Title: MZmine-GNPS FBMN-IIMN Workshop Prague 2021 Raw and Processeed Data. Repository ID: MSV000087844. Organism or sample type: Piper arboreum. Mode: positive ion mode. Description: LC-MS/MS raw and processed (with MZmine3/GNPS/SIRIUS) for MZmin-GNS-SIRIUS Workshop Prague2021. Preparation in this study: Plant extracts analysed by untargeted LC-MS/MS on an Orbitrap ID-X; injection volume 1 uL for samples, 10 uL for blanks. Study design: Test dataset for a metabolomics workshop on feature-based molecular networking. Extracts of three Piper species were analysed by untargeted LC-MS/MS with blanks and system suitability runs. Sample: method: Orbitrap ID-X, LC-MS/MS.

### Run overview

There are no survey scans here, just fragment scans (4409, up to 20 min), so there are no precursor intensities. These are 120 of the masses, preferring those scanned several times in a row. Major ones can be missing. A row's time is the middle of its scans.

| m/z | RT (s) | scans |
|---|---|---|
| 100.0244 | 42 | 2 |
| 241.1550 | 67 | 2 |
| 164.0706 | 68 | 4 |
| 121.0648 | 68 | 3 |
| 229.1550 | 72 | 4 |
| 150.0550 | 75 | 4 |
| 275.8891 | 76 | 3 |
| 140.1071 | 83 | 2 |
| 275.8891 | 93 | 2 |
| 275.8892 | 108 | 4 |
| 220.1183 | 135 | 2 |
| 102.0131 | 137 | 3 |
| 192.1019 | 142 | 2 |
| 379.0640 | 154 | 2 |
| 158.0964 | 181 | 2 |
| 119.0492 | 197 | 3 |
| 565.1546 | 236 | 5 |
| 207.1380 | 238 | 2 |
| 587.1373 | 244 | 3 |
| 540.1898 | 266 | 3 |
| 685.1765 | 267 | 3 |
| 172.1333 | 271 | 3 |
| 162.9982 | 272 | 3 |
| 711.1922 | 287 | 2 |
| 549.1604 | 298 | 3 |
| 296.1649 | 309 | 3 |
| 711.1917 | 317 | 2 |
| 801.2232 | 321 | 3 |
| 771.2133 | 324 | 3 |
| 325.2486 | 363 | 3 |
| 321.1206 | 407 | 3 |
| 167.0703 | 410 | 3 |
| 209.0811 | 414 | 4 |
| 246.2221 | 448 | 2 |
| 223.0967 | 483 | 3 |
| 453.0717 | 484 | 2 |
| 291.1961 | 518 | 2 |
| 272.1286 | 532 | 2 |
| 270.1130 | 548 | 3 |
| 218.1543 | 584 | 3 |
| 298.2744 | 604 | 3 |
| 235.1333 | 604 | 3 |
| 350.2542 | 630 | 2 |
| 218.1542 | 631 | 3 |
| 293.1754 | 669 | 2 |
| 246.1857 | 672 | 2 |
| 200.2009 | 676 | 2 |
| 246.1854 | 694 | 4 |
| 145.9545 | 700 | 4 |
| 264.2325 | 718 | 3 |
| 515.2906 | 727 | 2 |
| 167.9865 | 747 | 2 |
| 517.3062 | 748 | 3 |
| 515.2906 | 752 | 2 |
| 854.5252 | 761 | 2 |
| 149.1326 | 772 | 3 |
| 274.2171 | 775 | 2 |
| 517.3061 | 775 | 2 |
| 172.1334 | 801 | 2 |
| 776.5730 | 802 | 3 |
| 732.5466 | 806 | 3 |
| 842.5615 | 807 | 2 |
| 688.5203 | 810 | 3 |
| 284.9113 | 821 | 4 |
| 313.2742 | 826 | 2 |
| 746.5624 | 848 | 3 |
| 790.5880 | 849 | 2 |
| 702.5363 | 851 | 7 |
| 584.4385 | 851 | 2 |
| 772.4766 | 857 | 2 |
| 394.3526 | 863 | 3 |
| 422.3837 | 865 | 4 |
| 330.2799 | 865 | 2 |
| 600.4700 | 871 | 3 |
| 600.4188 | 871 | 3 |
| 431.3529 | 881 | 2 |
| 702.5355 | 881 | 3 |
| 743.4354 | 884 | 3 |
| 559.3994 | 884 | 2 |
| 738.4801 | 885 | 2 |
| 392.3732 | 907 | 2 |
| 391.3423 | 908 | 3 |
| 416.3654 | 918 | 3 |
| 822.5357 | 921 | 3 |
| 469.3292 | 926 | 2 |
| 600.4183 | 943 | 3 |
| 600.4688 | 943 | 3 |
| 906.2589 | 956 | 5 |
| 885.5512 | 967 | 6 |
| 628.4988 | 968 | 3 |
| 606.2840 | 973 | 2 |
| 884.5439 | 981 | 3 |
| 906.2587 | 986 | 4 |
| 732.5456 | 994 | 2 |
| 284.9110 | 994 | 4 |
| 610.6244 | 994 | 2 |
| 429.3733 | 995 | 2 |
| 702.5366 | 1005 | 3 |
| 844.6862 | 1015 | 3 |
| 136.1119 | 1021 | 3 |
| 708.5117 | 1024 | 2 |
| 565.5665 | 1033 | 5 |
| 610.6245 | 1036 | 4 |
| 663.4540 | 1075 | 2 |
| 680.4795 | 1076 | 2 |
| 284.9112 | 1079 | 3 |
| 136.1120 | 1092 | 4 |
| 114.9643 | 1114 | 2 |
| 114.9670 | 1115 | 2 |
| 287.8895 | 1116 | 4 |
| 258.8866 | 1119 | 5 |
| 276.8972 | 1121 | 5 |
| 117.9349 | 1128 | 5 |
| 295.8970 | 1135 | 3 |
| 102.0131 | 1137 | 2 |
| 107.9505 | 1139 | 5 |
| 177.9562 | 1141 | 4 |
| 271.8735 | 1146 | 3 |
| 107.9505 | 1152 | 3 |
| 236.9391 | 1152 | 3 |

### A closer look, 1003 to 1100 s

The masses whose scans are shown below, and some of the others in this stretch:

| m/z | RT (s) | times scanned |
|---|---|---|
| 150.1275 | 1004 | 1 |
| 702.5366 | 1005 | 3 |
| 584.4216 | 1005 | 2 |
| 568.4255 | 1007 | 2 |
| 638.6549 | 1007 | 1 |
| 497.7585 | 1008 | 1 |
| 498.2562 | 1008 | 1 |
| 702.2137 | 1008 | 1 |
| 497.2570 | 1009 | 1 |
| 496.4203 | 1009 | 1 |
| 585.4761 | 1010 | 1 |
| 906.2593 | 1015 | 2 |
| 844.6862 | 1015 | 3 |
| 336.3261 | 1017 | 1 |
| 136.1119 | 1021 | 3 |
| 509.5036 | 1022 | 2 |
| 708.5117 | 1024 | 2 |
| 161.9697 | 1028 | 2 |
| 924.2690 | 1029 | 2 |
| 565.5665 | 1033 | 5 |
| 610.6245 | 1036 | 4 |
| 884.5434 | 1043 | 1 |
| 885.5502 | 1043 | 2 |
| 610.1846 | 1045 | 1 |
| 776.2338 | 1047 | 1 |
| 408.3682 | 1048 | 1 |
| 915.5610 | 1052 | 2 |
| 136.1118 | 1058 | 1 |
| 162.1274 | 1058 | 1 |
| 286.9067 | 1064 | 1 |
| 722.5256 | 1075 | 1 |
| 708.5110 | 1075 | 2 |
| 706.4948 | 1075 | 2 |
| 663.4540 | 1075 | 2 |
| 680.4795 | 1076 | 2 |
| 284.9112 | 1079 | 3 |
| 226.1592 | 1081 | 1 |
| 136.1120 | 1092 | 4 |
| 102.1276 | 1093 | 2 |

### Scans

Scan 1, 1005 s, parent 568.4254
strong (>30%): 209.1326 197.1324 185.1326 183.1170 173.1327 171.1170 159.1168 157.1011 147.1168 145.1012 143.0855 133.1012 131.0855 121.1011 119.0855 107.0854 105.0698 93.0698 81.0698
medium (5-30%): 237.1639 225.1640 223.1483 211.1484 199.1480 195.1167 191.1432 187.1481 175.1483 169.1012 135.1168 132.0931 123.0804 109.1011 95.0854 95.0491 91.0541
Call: Tentative composition C40H55O2+. What was isolated is the M+1 isotope of that ion.

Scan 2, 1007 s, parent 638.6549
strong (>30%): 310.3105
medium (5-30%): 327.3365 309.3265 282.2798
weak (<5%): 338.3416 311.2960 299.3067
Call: Ranked ion formulas (unconfirmed): C40H84N3O2+, score 0.17. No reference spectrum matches.

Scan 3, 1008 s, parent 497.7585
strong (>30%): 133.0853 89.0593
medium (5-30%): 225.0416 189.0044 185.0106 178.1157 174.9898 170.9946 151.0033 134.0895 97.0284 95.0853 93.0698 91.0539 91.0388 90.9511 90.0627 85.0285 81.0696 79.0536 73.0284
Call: Low-mass fragments fit 133.0853 C6H13O3+, 97.0284 C5H5O2+, 95.0853 C7H11+, 93.0698 C7H9+, 91.0539 C7H7+, 91.0388 C3H7O3+, 89.0593 C4H9O2+, 85.0285 C4H5O2+, 81.0696 C6H9+, 79.0536 C6H7+, 73.0284 C3H5O2+. Often a marker: 133.0853 (polyethylene glycol unit), 89.0593 (polyethylene glycol unit); isomers are possible. No confident formula. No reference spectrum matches.

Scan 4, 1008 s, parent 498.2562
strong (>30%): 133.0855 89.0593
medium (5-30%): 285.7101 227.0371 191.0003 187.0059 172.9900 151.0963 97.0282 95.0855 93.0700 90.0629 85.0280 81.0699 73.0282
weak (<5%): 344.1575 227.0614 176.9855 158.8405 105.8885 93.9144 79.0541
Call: Low-mass fragments fit 133.0855 C6H13O3+, 97.0282 C5H5O2+, 95.0855 C7H11+, 93.0700 C7H9+, 89.0593 C4H9O2+, 85.0280 C4H5O2+, 81.0699 C6H9+, 73.0282 C3H5O2+. Often a marker: 133.0855 (polyethylene glycol unit), 89.0593 (polyethylene glycol unit); isomers are possible. No confident formula. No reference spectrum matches.

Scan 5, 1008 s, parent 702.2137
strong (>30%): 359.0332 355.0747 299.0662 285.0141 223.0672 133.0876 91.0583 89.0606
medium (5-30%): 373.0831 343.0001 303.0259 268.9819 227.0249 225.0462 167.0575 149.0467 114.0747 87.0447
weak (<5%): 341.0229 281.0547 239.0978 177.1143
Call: Reads as siloxane background ion.

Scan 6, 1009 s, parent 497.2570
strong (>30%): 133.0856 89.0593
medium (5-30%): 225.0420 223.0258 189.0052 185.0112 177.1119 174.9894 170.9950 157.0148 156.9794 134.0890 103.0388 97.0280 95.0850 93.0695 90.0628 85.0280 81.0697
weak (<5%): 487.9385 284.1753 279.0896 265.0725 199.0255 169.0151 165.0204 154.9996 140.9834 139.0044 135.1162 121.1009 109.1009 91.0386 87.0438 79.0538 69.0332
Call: Low-mass fragments fit 133.0856 C6H13O3+, 103.0388 C4H7O3+, 97.0280 C5H5O2+, 95.0850 C7H11+, 93.0695 C7H9+, 89.0593 C4H9O2+, 85.0280 C4H5O2+, 81.0697 C6H9+. Often a marker: 133.0856 (polyethylene glycol unit), 89.0593 (polyethylene glycol unit); isomers are possible. Ranked ion formulas (unconfirmed): C26H41O7S+, score 0.21. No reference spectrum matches.

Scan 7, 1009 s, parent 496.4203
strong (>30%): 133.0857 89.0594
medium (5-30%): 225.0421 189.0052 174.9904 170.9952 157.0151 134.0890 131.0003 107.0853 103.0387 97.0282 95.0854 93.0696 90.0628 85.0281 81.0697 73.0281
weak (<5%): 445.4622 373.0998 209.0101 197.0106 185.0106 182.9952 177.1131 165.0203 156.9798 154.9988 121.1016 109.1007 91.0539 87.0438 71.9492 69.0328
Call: Ion C26H58NO7+, likely [M+NH4]+ of C26H54O7; structure open. A better scan would help confirm this.
Chance of each structure for C26H54O7 [M+NH4]+:
  42% 3,6,9,12,15,18-Hexaoxadotriacontan-1-ol, CCCCCCCCCCCCCCOCCOCCOCCOCCOCCOCCO
  58% not listed
Annotated peaks:
  109.1007 C8H13+
  107.0853 C8H11+
  103.0387 C4H7O3+
  97.0282 C5H5O2+
  95.0854 C7H11+
  93.0696 C7H9+
  87.0438 C4H7O2+
  85.0281 C4H5O2+
  81.0697 C6H9+
  73.0281 C3H5O2+

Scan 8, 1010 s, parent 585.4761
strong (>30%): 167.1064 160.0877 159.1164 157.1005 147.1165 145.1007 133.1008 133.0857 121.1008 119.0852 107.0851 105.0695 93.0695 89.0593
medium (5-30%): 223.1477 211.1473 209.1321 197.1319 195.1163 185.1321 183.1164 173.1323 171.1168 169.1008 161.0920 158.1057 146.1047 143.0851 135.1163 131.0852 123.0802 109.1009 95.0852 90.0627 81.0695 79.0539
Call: Low-mass fragments fit 173.1323 C13H17+, 171.1168 C13H15+, 169.1008 C13H13+, 167.1064 C10H15O2+, 159.1164 C12H15+, 157.1005 C12H13+, 147.1165 C11H15+, 145.1007 C11H13+, 143.0851 C11H11+, 135.1163 C10H15+, 133.1008 C10H13+, 133.0857 C6H13O3+, 131.0852 C10H11+, 123.0802 C8H11O+, 121.1008 C9H13+, 119.0852 C9H11+, 109.1009 C8H13+, 107.0851 C8H11+, 105.0695 C8H9+, 95.0852 C7H11+, 93.0695 C7H9+, 89.0593 C4H9O2+, 81.0695 C6H9+, 79.0539 C6H7+. Often a marker: 133.0857 (polyethylene glycol unit), 89.0593 (polyethylene glycol unit); isomers are possible. No confident formula. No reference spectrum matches.

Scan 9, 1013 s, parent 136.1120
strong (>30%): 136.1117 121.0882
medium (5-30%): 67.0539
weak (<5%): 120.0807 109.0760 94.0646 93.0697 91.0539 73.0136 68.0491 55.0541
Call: Composition C9H14N+; not identified further.
Annotated peaks:
  136.1117 C9H14N+ (precursor)
  121.0882 C8H11N+•
  120.0807 C8H10N+ (CH4 lost)
  93.0697 C7H9+ (C2H5N lost)
  67.0539 C5H7+ (C4H7N lost)
  55.0541 C4H7+ (C5H7N lost)

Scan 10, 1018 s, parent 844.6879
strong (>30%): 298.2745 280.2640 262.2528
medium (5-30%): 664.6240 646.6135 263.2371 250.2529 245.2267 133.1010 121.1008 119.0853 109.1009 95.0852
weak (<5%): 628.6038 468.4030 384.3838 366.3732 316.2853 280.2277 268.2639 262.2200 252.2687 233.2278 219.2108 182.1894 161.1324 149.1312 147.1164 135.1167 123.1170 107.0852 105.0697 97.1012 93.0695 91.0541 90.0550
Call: Ion C48H94NO10+, likely [M+H]+ of C48H93NO10; structure open.
Annotated peaks:
  664.6240 C42H82NO4+ (C6H12O6 lost)
  646.6135 C42H80NO3+ (C6H14O7 lost)
  384.3838 C24H50NO2+
  263.2371 C18H31O+
  262.2528 C18H32N+
  250.2529 C17H32N+
  147.1164 C11H15+
  135.1167 C10H15+
  133.1010 C10H13+
  121.1008 C9H13+
  119.0853 C9H11+
  109.1009 C8H13+
  95.0852 C7H11+
  91.0541 C7H7+

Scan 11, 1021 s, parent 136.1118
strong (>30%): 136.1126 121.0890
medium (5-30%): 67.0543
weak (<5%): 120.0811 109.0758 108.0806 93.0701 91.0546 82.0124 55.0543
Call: Composition C9H14N+; not identified further.
Annotated peaks:
  136.1126 C9H14N+ (precursor)
  121.0890 C8H11N+•
  120.0811 C8H10N+ (CH4 lost)
  93.0701 C7H9+ (C2H5N lost)
  91.0546 C7H7+ (C2H7N lost)
  67.0543 C5H7+ (C4H7N lost)
  55.0543 C4H7+ (C5H7N lost)

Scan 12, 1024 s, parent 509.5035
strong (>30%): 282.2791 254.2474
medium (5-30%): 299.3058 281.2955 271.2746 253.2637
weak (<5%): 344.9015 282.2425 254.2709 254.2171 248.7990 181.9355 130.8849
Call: Ion C32H65N2O2+, likely [M+H]+ of C32H64N2O2; structure open.
Chance of each structure for C32H64N2O2 [M+H]+:
  50% N-[2-(tetradecanoylamino)ethyl]hexadecanamide, CCCCCCCCCCCCCCCC(=O)NCCNC(=O)CCCCCCCCCCCCC
  50% not listed
Annotated peaks:
  299.3058 C18H39N2O+
  282.2791 C18H36NO+
  271.2746 C16H35N2O+
  254.2474 C16H32NO+
  253.2637 C16H33N2+

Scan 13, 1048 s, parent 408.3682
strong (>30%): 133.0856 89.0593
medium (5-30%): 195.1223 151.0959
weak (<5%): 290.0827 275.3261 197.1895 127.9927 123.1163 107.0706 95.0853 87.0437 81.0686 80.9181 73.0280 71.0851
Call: Ion C22H50NO5+, likely [M+NH4]+ of C22H46O5; structure open.
Chance of each structure for C22H46O5 [M+NH4]+:
  58% 2-[2-[2-(2-tetradecoxyethoxy)ethoxy]ethoxy]ethanol, CCCCCCCCCCCCCCOCCOCCOCCOCCO
  42% not listed
Annotated peaks:
  195.1223 C8H19O5+
  151.0959 C6H15O4+
  87.0437 C4H7O2+

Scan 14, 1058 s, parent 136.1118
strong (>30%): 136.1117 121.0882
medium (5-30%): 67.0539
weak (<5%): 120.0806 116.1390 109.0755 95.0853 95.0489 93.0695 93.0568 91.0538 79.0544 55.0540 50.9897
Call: Composition C9H14N+; not identified further.
Annotated peaks:
  136.1117 C9H14N+ (precursor)
  121.0882 C8H11N+•
  120.0806 C8H10N+ (CH4 lost)
  93.0695 C7H9+ (C2H5N lost)
  91.0538 C7H7+ (C2H7N lost)
  67.0539 C5H7+ (C4H7N lost)
  55.0540 C4H7+ (C5H7N lost)

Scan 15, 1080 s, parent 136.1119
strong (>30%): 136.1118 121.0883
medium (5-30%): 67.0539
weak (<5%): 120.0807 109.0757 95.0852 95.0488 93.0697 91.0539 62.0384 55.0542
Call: Composition C9H14N+; not identified further.
Annotated peaks:
  136.1118 C9H14N+ (precursor)
  121.0883 C8H11N+•
  120.0807 C8H10N+ (CH4 lost)
  93.0697 C7H9+ (C2H5N lost)
  67.0539 C5H7+ (C4H7N lost)
  55.0542 C4H7+ (C5H7N lost)

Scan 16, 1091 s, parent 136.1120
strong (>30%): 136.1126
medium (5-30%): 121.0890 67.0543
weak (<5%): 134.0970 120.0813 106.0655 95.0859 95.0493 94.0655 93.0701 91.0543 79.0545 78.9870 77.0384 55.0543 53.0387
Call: Composition C9H14N+; not identified further.
Annotated peaks:
  136.1126 C9H14N+ (precursor)
  121.0890 C8H11N+•
  120.0813 C8H10N+ (CH4 lost)
  95.0859 C7H11+ (C2H3N lost)
  94.0655 C6H8N+ (C3H6 lost)
  93.0701 C7H9+ (C2H5N lost)
  91.0543 C7H7+ (C2H7N lost)
  67.0543 C5H7+ (C4H7N lost)
  55.0543 C4H7+ (C5H7N lost)

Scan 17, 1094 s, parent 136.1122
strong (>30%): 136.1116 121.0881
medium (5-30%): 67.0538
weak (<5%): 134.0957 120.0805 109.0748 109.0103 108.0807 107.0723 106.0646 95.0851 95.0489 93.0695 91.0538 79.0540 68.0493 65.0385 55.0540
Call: Composition C9H14N+; not identified further.
Annotated peaks:
  136.1116 C9H14N+ (precursor)
  121.0881 C8H11N+•
  120.0805 C8H10N+ (CH4 lost)
  95.0851 C7H11+ (C2H3N lost)
  93.0695 C7H9+ (C2H5N lost)
  91.0538 C7H7+ (C2H7N lost)
  67.0538 C5H7+ (C4H7N lost)
  55.0540 C4H7+ (C5H7N lost)

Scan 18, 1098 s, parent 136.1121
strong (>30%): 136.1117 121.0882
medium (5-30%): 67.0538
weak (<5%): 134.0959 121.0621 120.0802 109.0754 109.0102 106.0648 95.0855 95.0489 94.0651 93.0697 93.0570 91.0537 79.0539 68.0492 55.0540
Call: Composition C9H14N+; not identified further.
Annotated peaks:
  136.1117 C9H14N+ (precursor)
  121.0882 C8H11N+•
  120.0802 C8H10N+ (CH4 lost)
  93.0697 C7H9+ (C2H5N lost)
  91.0537 C7H7+ (C2H7N lost)
  67.0538 C5H7+ (C4H7N lost)
  55.0540 C4H7+ (C5H7N lost)

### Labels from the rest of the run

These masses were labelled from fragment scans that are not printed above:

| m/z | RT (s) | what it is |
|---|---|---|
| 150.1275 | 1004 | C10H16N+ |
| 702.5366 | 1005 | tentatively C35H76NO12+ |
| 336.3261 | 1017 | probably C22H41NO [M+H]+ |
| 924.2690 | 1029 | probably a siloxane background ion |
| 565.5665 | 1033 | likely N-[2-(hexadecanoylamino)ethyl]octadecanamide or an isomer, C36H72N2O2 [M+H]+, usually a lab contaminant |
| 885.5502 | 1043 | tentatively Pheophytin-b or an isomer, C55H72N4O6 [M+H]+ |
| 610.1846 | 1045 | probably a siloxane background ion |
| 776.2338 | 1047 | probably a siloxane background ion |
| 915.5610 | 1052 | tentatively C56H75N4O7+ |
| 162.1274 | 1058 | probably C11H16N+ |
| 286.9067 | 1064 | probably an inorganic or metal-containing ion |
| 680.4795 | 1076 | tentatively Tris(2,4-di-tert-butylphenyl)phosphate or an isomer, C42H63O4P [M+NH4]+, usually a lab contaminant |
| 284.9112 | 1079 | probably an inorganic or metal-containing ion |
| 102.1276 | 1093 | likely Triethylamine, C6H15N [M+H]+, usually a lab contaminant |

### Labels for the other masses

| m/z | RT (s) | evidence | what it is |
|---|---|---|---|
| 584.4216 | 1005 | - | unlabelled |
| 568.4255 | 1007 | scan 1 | perhaps an isotope peak of C40H55O2+ |
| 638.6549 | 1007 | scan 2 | unlabelled |
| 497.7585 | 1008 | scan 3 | unlabelled |
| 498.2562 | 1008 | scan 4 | unlabelled |
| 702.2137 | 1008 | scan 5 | probably a siloxane background ion |
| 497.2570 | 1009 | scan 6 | unlabelled |
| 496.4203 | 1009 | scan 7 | probably C26H54O7 [M+NH4]+ |
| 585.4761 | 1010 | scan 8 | unlabelled |
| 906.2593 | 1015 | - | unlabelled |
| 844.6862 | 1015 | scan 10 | probably C48H93NO10 [M+H]+ |
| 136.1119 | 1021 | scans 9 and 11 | C9H14N+ |
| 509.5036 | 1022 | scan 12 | probably C32H64N2O2 [M+H]+ |
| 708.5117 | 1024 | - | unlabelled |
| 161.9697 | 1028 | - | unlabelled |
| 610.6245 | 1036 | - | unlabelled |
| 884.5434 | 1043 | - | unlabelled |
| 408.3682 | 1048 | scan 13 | probably C22H46O5 [M+NH4]+ |
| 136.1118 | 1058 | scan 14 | C9H14N+ |
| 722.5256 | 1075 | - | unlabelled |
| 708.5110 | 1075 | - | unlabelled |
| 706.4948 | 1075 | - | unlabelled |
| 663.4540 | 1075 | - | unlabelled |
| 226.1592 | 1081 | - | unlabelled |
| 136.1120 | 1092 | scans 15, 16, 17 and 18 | C9H14N+ |